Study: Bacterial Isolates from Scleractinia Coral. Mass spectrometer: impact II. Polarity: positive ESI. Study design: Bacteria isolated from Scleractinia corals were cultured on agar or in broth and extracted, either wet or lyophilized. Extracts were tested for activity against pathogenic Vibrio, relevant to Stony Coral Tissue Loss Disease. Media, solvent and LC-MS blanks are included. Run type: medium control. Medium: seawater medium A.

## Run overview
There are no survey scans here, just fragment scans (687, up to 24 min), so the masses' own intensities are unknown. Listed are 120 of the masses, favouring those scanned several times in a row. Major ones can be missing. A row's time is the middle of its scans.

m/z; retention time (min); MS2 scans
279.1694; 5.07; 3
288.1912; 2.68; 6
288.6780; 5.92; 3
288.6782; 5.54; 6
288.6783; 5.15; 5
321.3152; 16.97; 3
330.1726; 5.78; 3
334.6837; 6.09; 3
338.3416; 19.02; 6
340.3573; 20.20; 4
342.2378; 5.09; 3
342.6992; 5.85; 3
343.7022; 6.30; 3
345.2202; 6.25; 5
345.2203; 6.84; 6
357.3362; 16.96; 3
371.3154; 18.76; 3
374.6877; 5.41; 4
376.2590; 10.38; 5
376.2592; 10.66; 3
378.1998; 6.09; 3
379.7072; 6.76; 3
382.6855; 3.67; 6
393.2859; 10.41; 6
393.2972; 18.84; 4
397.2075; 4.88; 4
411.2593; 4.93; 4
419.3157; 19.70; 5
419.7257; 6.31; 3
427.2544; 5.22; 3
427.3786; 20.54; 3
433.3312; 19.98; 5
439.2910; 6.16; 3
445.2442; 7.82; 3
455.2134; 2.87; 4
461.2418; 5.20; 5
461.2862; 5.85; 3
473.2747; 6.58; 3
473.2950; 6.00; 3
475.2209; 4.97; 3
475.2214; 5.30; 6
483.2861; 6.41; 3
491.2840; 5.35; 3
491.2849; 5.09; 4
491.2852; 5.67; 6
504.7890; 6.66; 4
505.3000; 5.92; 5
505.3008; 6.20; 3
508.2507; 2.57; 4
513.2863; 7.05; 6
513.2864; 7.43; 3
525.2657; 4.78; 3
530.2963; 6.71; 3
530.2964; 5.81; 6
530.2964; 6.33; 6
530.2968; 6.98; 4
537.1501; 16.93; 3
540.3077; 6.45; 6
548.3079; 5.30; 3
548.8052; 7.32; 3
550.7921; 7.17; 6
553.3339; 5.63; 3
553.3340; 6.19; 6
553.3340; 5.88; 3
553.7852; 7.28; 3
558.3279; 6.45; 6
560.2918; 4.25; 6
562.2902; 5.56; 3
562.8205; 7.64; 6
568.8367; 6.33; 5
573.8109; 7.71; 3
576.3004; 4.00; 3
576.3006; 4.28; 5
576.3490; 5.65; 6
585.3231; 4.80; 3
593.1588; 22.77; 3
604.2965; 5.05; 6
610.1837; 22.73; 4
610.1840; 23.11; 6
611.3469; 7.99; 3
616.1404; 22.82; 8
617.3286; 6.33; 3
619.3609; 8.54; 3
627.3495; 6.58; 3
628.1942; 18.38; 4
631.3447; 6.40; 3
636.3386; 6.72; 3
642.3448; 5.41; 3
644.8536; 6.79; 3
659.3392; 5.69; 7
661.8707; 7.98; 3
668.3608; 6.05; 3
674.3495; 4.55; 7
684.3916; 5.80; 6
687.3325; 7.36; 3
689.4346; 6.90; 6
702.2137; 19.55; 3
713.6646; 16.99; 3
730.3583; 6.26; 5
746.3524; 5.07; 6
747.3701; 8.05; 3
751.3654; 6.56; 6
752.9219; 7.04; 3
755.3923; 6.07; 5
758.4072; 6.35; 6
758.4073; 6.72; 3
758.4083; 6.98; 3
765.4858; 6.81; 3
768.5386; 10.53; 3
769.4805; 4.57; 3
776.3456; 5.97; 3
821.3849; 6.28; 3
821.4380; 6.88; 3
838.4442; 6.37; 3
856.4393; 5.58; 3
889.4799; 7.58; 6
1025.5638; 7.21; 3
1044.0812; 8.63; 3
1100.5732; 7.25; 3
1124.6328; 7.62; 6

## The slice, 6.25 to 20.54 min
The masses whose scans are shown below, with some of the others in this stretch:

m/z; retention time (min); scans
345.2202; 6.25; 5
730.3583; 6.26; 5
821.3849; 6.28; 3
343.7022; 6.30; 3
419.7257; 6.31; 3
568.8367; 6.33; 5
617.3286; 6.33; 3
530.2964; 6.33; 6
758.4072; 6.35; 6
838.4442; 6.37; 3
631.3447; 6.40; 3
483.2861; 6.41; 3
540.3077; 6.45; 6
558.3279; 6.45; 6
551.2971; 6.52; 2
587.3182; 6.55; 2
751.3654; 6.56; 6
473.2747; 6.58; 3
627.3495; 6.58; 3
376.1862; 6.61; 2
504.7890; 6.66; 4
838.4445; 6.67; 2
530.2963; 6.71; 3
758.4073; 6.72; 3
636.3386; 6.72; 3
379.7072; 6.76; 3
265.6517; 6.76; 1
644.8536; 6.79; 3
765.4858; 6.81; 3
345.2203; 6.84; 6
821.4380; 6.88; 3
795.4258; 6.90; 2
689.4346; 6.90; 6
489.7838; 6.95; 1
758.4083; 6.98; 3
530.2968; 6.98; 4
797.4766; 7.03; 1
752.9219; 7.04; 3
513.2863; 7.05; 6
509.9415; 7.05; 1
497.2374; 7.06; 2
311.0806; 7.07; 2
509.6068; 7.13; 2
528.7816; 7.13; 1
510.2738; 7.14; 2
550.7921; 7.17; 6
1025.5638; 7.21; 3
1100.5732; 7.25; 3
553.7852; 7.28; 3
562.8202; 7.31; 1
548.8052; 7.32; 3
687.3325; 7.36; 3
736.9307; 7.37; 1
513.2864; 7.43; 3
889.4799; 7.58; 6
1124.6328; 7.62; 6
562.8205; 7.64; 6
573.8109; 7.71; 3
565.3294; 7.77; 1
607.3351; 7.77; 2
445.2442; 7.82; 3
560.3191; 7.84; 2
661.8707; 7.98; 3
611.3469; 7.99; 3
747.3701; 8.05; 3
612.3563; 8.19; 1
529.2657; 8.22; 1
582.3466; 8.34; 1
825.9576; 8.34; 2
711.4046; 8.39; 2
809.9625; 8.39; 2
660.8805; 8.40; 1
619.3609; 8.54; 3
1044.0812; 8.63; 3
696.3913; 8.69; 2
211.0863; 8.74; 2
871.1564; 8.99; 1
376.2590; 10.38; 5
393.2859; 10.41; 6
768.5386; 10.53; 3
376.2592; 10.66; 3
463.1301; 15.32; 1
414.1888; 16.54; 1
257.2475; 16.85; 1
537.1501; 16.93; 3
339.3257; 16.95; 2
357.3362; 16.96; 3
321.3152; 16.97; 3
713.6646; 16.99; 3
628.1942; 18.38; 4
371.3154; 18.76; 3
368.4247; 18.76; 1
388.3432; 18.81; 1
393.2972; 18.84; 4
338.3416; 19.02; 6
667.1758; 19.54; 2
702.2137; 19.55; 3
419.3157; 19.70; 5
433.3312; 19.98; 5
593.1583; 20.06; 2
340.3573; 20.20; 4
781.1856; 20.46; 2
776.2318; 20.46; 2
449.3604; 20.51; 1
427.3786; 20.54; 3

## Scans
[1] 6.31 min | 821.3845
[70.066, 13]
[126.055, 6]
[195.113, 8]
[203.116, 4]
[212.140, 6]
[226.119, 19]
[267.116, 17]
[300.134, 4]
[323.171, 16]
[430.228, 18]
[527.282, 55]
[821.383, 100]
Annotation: By mass alone: 126.055 C6H8NO2+, 70.066 C4H8N+.

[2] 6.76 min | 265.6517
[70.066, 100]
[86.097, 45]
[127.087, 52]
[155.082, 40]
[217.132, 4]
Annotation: Unknown.

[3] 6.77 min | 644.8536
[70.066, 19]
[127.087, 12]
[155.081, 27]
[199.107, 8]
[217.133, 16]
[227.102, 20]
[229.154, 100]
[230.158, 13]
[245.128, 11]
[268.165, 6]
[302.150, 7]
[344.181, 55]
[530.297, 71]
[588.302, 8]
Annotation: By mass alone: 70.066 C4H8N+.

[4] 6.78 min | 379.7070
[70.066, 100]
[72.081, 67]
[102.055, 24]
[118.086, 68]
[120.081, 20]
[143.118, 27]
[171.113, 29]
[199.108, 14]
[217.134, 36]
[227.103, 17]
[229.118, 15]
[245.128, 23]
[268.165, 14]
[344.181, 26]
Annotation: By mass alone: 143.118 C7H15N2O+, 120.081 C8H10N+, 118.086 C5H12NO2+, 102.055 C4H8NO2+, 72.081 C4H10N+, 70.066 C4H8N+.

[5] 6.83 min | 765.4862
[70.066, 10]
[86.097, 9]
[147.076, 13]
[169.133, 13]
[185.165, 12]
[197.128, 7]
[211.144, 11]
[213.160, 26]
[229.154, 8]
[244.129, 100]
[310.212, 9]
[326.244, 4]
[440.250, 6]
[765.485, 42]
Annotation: C37H65N8O9+; most likely C37H64N8O9 as [M+H]+. No structure assigned. (p = 0.76).
Annotated peaks: m/z 70.066 C4H8N+; m/z 86.097 C5H12N+; m/z 147.076 C5H11N2O3+; m/z 169.133 C9H17N2O+; m/z 185.165 C10H21N2O+; m/z 197.128 C10H17N2O2+; m/z 211.144 C11H19N2O2+; m/z 213.160 C11H21N2O2+; m/z 229.154 C11H21N2O3+; m/z 310.212 C16H28N3O3+; m/z 326.244 C17H32N3O3+; m/z 440.250 C20H34N5O6+; m/z 765.485 precursor

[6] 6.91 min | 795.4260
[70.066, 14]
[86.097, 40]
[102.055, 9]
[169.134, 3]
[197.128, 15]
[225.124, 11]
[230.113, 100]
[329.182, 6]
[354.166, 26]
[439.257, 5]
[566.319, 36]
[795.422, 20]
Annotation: C36H59N8O12+; most likely C36H58N8O12 as [M+H]+. No structure assigned. (p = 0.86).
Annotated peaks: m/z 70.066 C4H8N+; m/z 86.097 C5H12N+; m/z 102.055 C4H8NO2+; m/z 197.128 C10H17N2O2+; m/z 225.124 C11H17N2O3+; m/z 795.422 precursor

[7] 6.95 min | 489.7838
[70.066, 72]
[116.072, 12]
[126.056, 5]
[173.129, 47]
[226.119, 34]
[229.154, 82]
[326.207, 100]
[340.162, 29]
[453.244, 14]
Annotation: By mass alone: 126.056 C6H8NO2+, 116.072 C5H10NO2+, 70.066 C4H8N+.

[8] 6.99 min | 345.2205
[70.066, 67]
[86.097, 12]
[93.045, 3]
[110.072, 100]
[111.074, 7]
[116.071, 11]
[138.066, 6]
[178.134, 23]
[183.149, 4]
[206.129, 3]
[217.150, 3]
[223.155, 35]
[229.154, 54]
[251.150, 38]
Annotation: By mass alone: 116.071 C5H10NO2+, 86.097 C5H12N+, 70.066 C4H8N+. Ranked ion formulas (unconfirmed): C17H33N2O3S+ 0.34.

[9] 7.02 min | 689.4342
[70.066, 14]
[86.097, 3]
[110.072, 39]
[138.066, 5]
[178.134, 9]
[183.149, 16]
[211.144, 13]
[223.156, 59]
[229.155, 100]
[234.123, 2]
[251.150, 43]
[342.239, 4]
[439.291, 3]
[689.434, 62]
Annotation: [M+H]+ of C34H56N8O7; a weak lead is CC(C)CC(NC(=O)C1CCCN1C(=O)C(CC(C)C)NC(=O)C1CCCN1C(=O)C(CC(C)C)NC(=O)C(N)Cc1cnc[nH]1)C(=O)O or something close to it. (p = 0.51).
Annotated peaks: m/z 70.066 C4H8N+; m/z 110.072 C5H8N3+; m/z 138.066 C6H8N3O+; m/z 178.134 C10H16N3+; m/z 183.149 C10H19N2O+; m/z 211.144 C11H19N2O2+; m/z 223.156 C11H19N4O+; m/z 229.155 C11H21N2O3+; m/z 689.434 precursor
Ranked candidates for C34H56N8O7 [M+H]+: CC(C)CC(NC(=O)C1CCCN1C(=O)C(CC(C)C)NC(=O)C1CCCN1C(=O)C(CC(C)C)NC(=O)C(N)Cc1cnc[nH]1)C(=O)O: 31%; CC(C)CC(N)C(=O)NC(Cc1cnc[nH]1)C(=O)NC(CC(C)C)C(=O)N1CCCC1C(=O)NC(CC(C)C)C(=O)N1CCCC1C(=O)O: 4%; other: 65%

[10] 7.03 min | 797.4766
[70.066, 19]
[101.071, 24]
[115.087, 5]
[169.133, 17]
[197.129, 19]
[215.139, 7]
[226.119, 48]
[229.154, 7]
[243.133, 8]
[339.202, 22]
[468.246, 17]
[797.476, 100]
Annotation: Best ion formula, uncertain: C37H65N8O11+. (p = 0.59).
Annotated peaks: m/z 70.066 C4H8N+; m/z 101.071 C4H9N2O+; m/z 115.087 C5H11N2O+; m/z 169.133 C9H17N2O+; m/z 197.129 C10H17N2O2+; m/z 215.139 C10H19N2O3+; m/z 226.119 C10H16N3O3+; m/z 229.154 C11H21N2O3+; m/z 243.133 C11H19N2O4+; m/z 797.476 precursor

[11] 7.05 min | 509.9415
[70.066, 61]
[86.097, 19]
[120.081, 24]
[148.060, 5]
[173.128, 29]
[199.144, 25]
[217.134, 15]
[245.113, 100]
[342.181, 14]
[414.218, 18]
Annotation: By mass alone: 120.081 C8H10N+, 86.097 C5H12N+, 70.066 C4H8N+.

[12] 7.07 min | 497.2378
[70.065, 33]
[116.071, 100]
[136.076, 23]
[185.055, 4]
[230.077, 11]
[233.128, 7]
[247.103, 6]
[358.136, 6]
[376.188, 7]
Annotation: By mass alone: 116.071 C5H10NO2+, 70.065 C4H8N+.

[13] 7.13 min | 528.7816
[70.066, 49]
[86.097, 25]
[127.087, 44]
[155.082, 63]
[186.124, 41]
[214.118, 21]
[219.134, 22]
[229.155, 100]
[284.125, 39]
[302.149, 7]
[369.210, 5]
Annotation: By mass alone: 127.087 C6H11N2O+, 86.097 C5H12N+, 70.066 C4H8N+.

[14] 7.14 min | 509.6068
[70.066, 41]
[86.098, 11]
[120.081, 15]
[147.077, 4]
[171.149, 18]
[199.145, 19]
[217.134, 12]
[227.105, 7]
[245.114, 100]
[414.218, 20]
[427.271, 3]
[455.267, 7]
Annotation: By mass alone: 171.149 C9H19N2O+, 120.081 C8H10N+, 70.066 C4H8N+.

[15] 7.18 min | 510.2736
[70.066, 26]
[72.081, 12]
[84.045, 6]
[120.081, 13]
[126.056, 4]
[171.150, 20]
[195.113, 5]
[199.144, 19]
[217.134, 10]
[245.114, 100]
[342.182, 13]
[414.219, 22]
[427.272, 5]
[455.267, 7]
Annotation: By mass alone: 171.150 C9H19N2O+, 120.081 C8H10N+, 84.045 C4H6NO+, 72.081 C4H10N+, 70.066 C4H8N+.

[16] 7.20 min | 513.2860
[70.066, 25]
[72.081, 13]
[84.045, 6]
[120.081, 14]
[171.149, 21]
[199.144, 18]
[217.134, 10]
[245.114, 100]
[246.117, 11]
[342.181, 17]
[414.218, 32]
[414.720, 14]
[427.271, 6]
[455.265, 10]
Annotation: By mass alone: 120.081 C8H10N+, 84.045 C4H6NO+, 72.081 C4H10N+, 70.066 C4H8N+.

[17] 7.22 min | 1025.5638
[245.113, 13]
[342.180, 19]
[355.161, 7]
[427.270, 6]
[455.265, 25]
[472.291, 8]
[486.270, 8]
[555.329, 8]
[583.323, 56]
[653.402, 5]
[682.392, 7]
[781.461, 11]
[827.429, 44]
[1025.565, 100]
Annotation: Not annotated.

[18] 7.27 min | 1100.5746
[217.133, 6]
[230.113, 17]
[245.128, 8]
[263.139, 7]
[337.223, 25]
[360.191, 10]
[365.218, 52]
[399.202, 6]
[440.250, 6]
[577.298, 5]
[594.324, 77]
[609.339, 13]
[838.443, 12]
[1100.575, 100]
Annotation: The ion is C55H78N11O13+. (p = 0.98). Likely class: Carboxylic acids and derivatives.
Annotated peaks: m/z 217.133 C13H17N2O+; m/z 245.128 C14H17N2O2+; m/z 263.139 C14H19N2O3+; m/z 1100.575 precursor

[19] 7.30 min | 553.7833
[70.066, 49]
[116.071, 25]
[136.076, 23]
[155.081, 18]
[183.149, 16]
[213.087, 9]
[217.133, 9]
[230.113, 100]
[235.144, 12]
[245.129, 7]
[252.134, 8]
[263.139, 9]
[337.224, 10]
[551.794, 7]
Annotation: By mass alone: 116.071 C5H10NO2+, 70.066 C4H8N+.

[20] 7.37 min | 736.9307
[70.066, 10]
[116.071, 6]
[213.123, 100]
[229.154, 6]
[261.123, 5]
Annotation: By mass alone: 116.071 C5H10NO2+, 70.066 C4H8N+.

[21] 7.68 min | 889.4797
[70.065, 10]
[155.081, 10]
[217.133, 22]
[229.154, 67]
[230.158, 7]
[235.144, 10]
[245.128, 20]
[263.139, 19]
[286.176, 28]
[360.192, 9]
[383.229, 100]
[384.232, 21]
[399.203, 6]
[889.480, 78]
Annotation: [M+H]+ of C46H64N8O10; a weak lead is CCC(C)C(NC(=O)C1CCCN1C(=O)CNC(=O)C1CCCN1C(=O)C(Cc1ccccc1)NC(=O)C1CCCN1C(=O)C(Cc1ccc(O)cc1)NC(=O)C(N)C(C)C)C(=O)O or something close to it. (p = 0.51). Likely class: Carboxylic acids and derivatives.
Annotated peaks: m/z 70.065 C4H8N+; m/z 155.081 C7H11N2O2+; m/z 217.133 C13H17N2O+; m/z 229.154 C11H21N2O3+; m/z 235.144 C13H19N2O2+; m/z 245.128 C14H17N2O2+; m/z 263.139 C14H19N2O3+; m/z 889.480 precursor
Ranked candidates for C46H64N8O10 [M+H]+: CCC(C)C(NC(=O)C1CCCN1C(=O)CNC(=O)C1CCCN1C(=O)C(Cc1ccccc1)NC(=O)C1CCCN1C(=O)C(Cc1ccc(O)cc1)NC(=O)C(N)C(C)C)C(=O)O: 38%; other: 62%

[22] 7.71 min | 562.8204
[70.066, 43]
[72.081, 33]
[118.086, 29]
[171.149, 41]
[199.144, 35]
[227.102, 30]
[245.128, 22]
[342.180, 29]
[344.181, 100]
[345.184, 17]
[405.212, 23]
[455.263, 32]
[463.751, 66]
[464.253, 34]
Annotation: By mass alone: 118.086 C5H12NO2+, 72.081 C4H10N+, 70.066 C4H8N+.

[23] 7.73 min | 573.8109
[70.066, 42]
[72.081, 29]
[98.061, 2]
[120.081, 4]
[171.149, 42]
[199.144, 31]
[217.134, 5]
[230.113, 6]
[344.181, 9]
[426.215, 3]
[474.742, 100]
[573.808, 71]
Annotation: By mass alone: 72.081 C4H10N+, 70.066 C4H8N+.

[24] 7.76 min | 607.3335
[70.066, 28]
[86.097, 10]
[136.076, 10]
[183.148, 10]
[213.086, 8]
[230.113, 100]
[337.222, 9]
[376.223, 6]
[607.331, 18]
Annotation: By mass alone: 86.097 C5H12N+, 70.066 C4H8N+.

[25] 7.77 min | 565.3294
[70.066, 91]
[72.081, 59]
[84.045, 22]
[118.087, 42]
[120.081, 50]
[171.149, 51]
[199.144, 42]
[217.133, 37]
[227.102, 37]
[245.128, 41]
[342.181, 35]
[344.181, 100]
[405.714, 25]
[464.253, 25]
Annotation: By mass alone: 120.081 C8H10N+, 118.087 C5H12NO2+, 84.045 C4H6NO+, 72.081 C4H10N+, 70.066 C4H8N+.

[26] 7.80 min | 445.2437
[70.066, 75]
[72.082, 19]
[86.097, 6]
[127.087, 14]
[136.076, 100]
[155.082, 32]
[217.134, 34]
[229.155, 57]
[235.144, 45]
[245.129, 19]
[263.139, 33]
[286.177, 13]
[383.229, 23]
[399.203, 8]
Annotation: By mass alone: 136.076 C8H10NO+, 127.087 C6H11N2O+, 86.097 C5H12N+, 72.082 C4H10N+, 70.066 C4H8N+. Ranked ion formulas (unconfirmed): C23H33N4O5+ 0.20.

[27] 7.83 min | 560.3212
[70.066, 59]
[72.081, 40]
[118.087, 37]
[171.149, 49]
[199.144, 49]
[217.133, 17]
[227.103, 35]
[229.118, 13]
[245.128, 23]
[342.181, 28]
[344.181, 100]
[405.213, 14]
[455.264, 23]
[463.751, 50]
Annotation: By mass alone: 118.087 C5H12NO2+, 72.081 C4H10N+, 70.066 C4H8N+.

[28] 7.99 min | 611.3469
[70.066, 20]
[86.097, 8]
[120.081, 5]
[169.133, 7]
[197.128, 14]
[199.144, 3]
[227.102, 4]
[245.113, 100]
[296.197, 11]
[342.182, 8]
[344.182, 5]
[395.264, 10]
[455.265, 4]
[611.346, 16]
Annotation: By mass alone: 120.081 C8H10N+, 86.097 C5H12N+, 70.066 C4H8N+.

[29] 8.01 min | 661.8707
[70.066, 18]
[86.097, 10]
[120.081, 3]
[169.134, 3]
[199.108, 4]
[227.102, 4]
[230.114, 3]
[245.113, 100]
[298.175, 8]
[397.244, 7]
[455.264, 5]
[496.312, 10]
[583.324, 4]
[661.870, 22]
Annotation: By mass alone: 86.097 C5H12N+, 70.066 C4H8N+.

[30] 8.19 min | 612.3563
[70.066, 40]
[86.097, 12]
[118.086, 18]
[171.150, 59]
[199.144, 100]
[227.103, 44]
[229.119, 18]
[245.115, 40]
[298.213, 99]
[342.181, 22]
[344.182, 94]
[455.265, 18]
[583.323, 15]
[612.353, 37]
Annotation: By mass alone: 171.150 C9H19N2O+, 118.086 C5H12NO2+, 86.097 C5H12N+, 70.066 C4H8N+.

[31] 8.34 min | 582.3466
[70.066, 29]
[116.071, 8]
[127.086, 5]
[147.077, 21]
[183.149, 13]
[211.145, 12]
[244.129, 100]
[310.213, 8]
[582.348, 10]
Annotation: By mass alone: 116.071 C5H10NO2+, 70.066 C4H8N+.

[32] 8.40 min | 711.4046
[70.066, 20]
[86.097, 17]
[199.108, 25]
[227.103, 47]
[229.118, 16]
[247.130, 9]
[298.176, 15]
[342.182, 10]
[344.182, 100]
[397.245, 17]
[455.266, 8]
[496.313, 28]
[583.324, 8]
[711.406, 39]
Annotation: By mass alone: 86.097 C5H12N+, 70.066 C4H8N+.

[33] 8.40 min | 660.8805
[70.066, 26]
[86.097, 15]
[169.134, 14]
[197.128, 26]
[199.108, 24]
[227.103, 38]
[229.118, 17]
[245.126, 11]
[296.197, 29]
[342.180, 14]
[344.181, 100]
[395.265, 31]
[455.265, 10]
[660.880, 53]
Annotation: By mass alone: 86.097 C5H12N+, 70.066 C4H8N+.

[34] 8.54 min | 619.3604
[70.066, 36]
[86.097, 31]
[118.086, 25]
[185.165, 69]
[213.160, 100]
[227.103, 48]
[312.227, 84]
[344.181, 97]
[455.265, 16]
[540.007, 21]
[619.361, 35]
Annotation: By mass alone: 118.086 C5H12NO2+, 86.097 C5H12N+, 70.066 C4H8N+.

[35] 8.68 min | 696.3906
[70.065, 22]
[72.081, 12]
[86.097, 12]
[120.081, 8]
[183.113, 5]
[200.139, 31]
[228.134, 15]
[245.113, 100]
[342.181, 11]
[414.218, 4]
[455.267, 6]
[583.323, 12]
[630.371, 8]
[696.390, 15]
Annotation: By mass alone: 120.081 C8H10N+, 86.097 C5H12N+, 72.081 C4H10N+, 70.065 C4H8N+.

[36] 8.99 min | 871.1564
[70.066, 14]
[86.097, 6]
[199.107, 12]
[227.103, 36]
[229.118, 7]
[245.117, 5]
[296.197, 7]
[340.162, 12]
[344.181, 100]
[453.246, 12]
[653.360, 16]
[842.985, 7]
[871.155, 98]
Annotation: By mass alone: 86.097 C5H12N+, 70.066 C4H8N+.

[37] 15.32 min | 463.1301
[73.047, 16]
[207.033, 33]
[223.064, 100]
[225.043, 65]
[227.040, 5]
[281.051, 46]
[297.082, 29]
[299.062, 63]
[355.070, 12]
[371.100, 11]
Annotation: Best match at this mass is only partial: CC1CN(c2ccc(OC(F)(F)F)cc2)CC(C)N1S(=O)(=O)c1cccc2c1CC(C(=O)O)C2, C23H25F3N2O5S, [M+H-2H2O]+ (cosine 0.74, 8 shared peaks).

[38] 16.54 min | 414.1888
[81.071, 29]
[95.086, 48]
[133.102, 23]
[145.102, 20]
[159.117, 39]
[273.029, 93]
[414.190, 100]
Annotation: By mass alone: 159.117 C12H15+, 95.086 C7H11+, 81.071 C6H9+.

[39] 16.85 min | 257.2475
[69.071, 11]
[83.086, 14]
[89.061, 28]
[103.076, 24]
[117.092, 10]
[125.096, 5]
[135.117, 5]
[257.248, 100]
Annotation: The ion is C16H33O2+. (p = 1.00).
Annotated peaks: m/z 69.071 C5H9+; m/z 83.086 C6H11+; m/z 103.076 C5H11O2+; m/z 117.092 C6H13O2+; m/z 125.096 C8H13O+; m/z 135.117 C10H15+; m/z 257.248 precursor

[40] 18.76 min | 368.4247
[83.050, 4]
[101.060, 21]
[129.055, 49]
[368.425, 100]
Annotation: Best ion formula, uncertain: C25H54N+.

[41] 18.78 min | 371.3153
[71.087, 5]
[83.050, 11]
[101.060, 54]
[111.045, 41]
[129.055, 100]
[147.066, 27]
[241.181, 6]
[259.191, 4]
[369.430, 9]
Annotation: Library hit: Di(2-ethylhexyl) adipate; C22H42O4; [M+H]+; CCCCC(CC)COC(=O)CCCCC(=O)OCC(CC)CCCC. Belongs to Fatty Acyls.
Annotated peaks: m/z 83.050 C5H7O+; m/z 101.060 C5H9O2+; m/z 111.045 C6H7O2+; m/z 129.055 C6H9O3+; m/z 147.066 C6H11O4+; m/z 241.181 C14H25O3+; m/z 259.191 C14H27O4+

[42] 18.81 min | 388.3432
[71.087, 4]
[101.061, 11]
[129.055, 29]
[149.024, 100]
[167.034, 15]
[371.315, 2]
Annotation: Elutes with scan 41, and together they fit one molecule, C22H42O4, as [M+H]+ there and [M+NH4]+ here. So this ion is probably C22H46NO4+.

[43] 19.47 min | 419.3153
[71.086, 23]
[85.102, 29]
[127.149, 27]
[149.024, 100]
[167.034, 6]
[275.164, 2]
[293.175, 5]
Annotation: Likely Diisononyl phthalate, CC(C)CCCCCCOC(=O)c1ccccc1C(=O)OCCCCCCC(C)C or a close isomer (C26H42O4, [M+H]+). (p = 0.76). Likely class: Benzene and substituted derivatives.
Annotated peaks: m/z 71.086 C5H11+; m/z 85.102 C6H13+; m/z 127.149 C9H19+; m/z 149.024 C8H5O3+; m/z 167.034 C8H7O4+; m/z 293.175 C17H25O4+

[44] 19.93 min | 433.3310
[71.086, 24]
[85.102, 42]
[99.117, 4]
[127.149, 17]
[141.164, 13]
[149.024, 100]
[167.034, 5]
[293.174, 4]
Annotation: C27H45O4+; most likely C27H44O4 as [M+H]+. No structure assigned. (p = 0.98). Likely class: Benzene and substituted derivatives.
Annotated peaks: m/z 71.086 C5H11+; m/z 85.102 C6H13+; m/z 127.149 C9H19+; m/z 141.164 C10H21+; m/z 149.024 C8H5O3+; m/z 167.034 C8H7O4+

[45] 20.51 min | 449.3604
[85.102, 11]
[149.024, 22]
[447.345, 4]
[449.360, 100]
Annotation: The ion is C26H50NaO4+. This ion alone may not settle the call.

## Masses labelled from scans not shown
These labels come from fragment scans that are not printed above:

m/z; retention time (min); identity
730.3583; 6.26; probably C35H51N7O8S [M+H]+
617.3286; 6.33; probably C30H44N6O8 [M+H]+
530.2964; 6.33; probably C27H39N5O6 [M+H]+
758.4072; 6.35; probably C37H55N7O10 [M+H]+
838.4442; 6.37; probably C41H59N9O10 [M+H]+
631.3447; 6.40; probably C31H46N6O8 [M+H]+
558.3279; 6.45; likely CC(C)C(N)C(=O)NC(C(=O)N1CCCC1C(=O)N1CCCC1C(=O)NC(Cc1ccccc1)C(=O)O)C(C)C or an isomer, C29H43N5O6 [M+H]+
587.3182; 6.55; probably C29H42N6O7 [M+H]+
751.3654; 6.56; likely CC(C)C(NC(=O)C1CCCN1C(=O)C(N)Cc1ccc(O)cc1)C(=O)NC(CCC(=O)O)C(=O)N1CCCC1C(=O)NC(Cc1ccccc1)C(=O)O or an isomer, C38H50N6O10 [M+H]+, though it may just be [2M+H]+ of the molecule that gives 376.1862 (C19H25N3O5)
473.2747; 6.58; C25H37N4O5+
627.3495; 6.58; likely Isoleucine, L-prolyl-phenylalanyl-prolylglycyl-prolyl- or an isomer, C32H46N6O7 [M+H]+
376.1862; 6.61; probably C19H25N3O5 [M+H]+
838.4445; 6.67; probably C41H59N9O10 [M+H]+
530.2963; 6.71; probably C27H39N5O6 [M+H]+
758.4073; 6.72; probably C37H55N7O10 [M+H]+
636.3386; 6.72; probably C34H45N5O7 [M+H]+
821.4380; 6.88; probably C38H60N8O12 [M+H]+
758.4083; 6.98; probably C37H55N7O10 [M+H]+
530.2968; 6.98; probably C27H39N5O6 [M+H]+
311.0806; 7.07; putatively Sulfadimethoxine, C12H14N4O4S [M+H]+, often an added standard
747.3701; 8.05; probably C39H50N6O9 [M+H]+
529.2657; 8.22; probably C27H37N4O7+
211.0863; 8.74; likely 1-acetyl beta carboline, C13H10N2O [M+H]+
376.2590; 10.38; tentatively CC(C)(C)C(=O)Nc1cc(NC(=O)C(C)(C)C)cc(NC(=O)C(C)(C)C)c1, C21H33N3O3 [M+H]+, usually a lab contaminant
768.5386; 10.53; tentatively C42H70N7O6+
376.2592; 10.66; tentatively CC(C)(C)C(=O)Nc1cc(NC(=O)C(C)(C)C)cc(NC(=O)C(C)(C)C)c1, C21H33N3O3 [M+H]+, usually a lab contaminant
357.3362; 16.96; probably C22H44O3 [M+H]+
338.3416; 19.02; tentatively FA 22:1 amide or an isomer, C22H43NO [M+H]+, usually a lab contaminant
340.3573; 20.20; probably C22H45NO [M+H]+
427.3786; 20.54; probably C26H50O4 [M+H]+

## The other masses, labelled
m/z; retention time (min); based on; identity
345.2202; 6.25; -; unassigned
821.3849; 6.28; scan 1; unassigned
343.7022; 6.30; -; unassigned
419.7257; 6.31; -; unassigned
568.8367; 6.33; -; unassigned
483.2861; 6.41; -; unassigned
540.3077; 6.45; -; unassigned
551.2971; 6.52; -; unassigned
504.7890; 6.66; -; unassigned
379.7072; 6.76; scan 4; unassigned
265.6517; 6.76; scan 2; unassigned
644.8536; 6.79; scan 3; unassigned
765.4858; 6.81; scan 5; probably C37H64N8O9 [M+H]+
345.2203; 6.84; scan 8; unassigned
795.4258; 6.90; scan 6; probably C36H58N8O12 [M+H]+
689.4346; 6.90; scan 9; tentatively CC(C)CC(NC(=O)C1CCCN1C(=O)C(CC(C)C)NC(=O)C1CCCN1C(=O)C(CC(C)C)NC(=O)C(N)Cc1cnc[nH]1)C(=O)O or an isomer, C34H56N8O7 [M+H]+
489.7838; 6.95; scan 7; unassigned
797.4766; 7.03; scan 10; tentatively C37H65N8O11+
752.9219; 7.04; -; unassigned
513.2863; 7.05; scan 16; unassigned
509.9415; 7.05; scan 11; unassigned
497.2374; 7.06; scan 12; unassigned
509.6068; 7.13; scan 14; unassigned
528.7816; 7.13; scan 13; unassigned
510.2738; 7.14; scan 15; unassigned
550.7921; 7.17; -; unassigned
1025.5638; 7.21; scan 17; unassigned
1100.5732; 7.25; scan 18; C55H78N11O13+
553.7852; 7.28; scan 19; unassigned
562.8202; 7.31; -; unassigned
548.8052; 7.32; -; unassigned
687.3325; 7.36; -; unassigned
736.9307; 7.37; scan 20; unassigned
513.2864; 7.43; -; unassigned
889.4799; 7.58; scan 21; tentatively CCC(C)C(NC(=O)C1CCCN1C(=O)CNC(=O)C1CCCN1C(=O)C(Cc1ccccc1)NC(=O)C1CCCN1C(=O)C(Cc1ccc(O)cc1)NC(=O)C(N)C(C)C)C(=O)O or an isomer, C46H64N8O10 [M+H]+
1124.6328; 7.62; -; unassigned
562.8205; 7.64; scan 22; unassigned
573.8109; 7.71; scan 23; unassigned
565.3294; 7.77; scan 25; unassigned
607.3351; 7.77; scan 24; unassigned
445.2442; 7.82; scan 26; unassigned
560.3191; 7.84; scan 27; unassigned
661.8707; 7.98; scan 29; unassigned
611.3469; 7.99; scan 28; unassigned
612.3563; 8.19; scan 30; unassigned
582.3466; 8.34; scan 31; unassigned
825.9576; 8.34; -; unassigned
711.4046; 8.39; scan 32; unassigned
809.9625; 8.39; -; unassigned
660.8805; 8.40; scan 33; unassigned
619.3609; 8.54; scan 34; unassigned
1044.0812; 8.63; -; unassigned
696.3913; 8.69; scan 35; unassigned
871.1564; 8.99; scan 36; unassigned
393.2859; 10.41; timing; probably [M+NH4]+ of the molecule that gives 376.2590 (C21H33N3O3), usually a lab contaminant
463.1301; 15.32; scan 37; unassigned
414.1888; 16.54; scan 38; unassigned
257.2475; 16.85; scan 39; C16H33O2+
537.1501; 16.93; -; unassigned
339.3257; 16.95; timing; probably [M+H-H2O]+ of the molecule that gives 357.3362 (C22H44O3)
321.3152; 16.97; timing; probably [M+H-2H2O]+ of the molecule that gives 357.3362 (C22H44O3)
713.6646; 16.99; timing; probably [2M+H]+ of the molecule that gives 357.3362 (C22H44O3)
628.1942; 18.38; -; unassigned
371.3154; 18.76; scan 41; putatively Di(2-ethylhexyl) adipate, C22H42O4 [M+H]+, usually a lab contaminant
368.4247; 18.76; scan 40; tentatively C25H54N+
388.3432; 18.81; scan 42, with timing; probably [M+NH4]+ of the molecule that gives 371.3154 (putatively Di(2-ethylhexyl) adipate), usually a lab contaminant
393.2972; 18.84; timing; probably [M+Na]+ of the molecule that gives 371.3154 (putatively Di(2-ethylhexyl) adipate), usually a lab contaminant
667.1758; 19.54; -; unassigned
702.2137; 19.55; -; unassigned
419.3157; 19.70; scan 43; likely Diisononyl phthalate or an isomer, C26H42O4 [M+H]+, usually a lab contaminant
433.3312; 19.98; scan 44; probably C27H44O4 [M+H]+
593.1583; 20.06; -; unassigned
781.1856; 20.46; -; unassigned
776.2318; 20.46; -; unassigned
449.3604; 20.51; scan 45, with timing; probably [M+Na]+ of the molecule that gives 427.3786 (C26H50O4)

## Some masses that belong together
- At 10.38 min, 2 masses probably come from one molecule, tentatively CC(C)(C)C(=O)Nc1cc(NC(=O)C(C)(C)C)cc(NC(=O)C(C)(C)C)c1 (C21H33N3O3), usually a lab contaminant: 376.2590 [M+H]+ and 393.2859 [M+NH4]+.
- At 16.96 min, 4 masses probably come from one molecule, C22H44O3: 357.3362 [M+H]+, 339.3257 [M+H-H2O]+, 321.3152 [M+H-2H2O]+ and 713.6646 [2M+H]+.
- At 18.76 min, 3 masses probably come from one molecule, putatively Di(2-ethylhexyl) adipate (C22H42O4), usually a lab contaminant: 371.3154 [M+H]+, 393.2972 [M+Na]+ and 388.3432 [M+NH4]+.
- At 20.54 min, 2 masses probably come from one molecule, C26H50O4: 427.3786 [M+H]+ and 449.3604 [M+Na]+.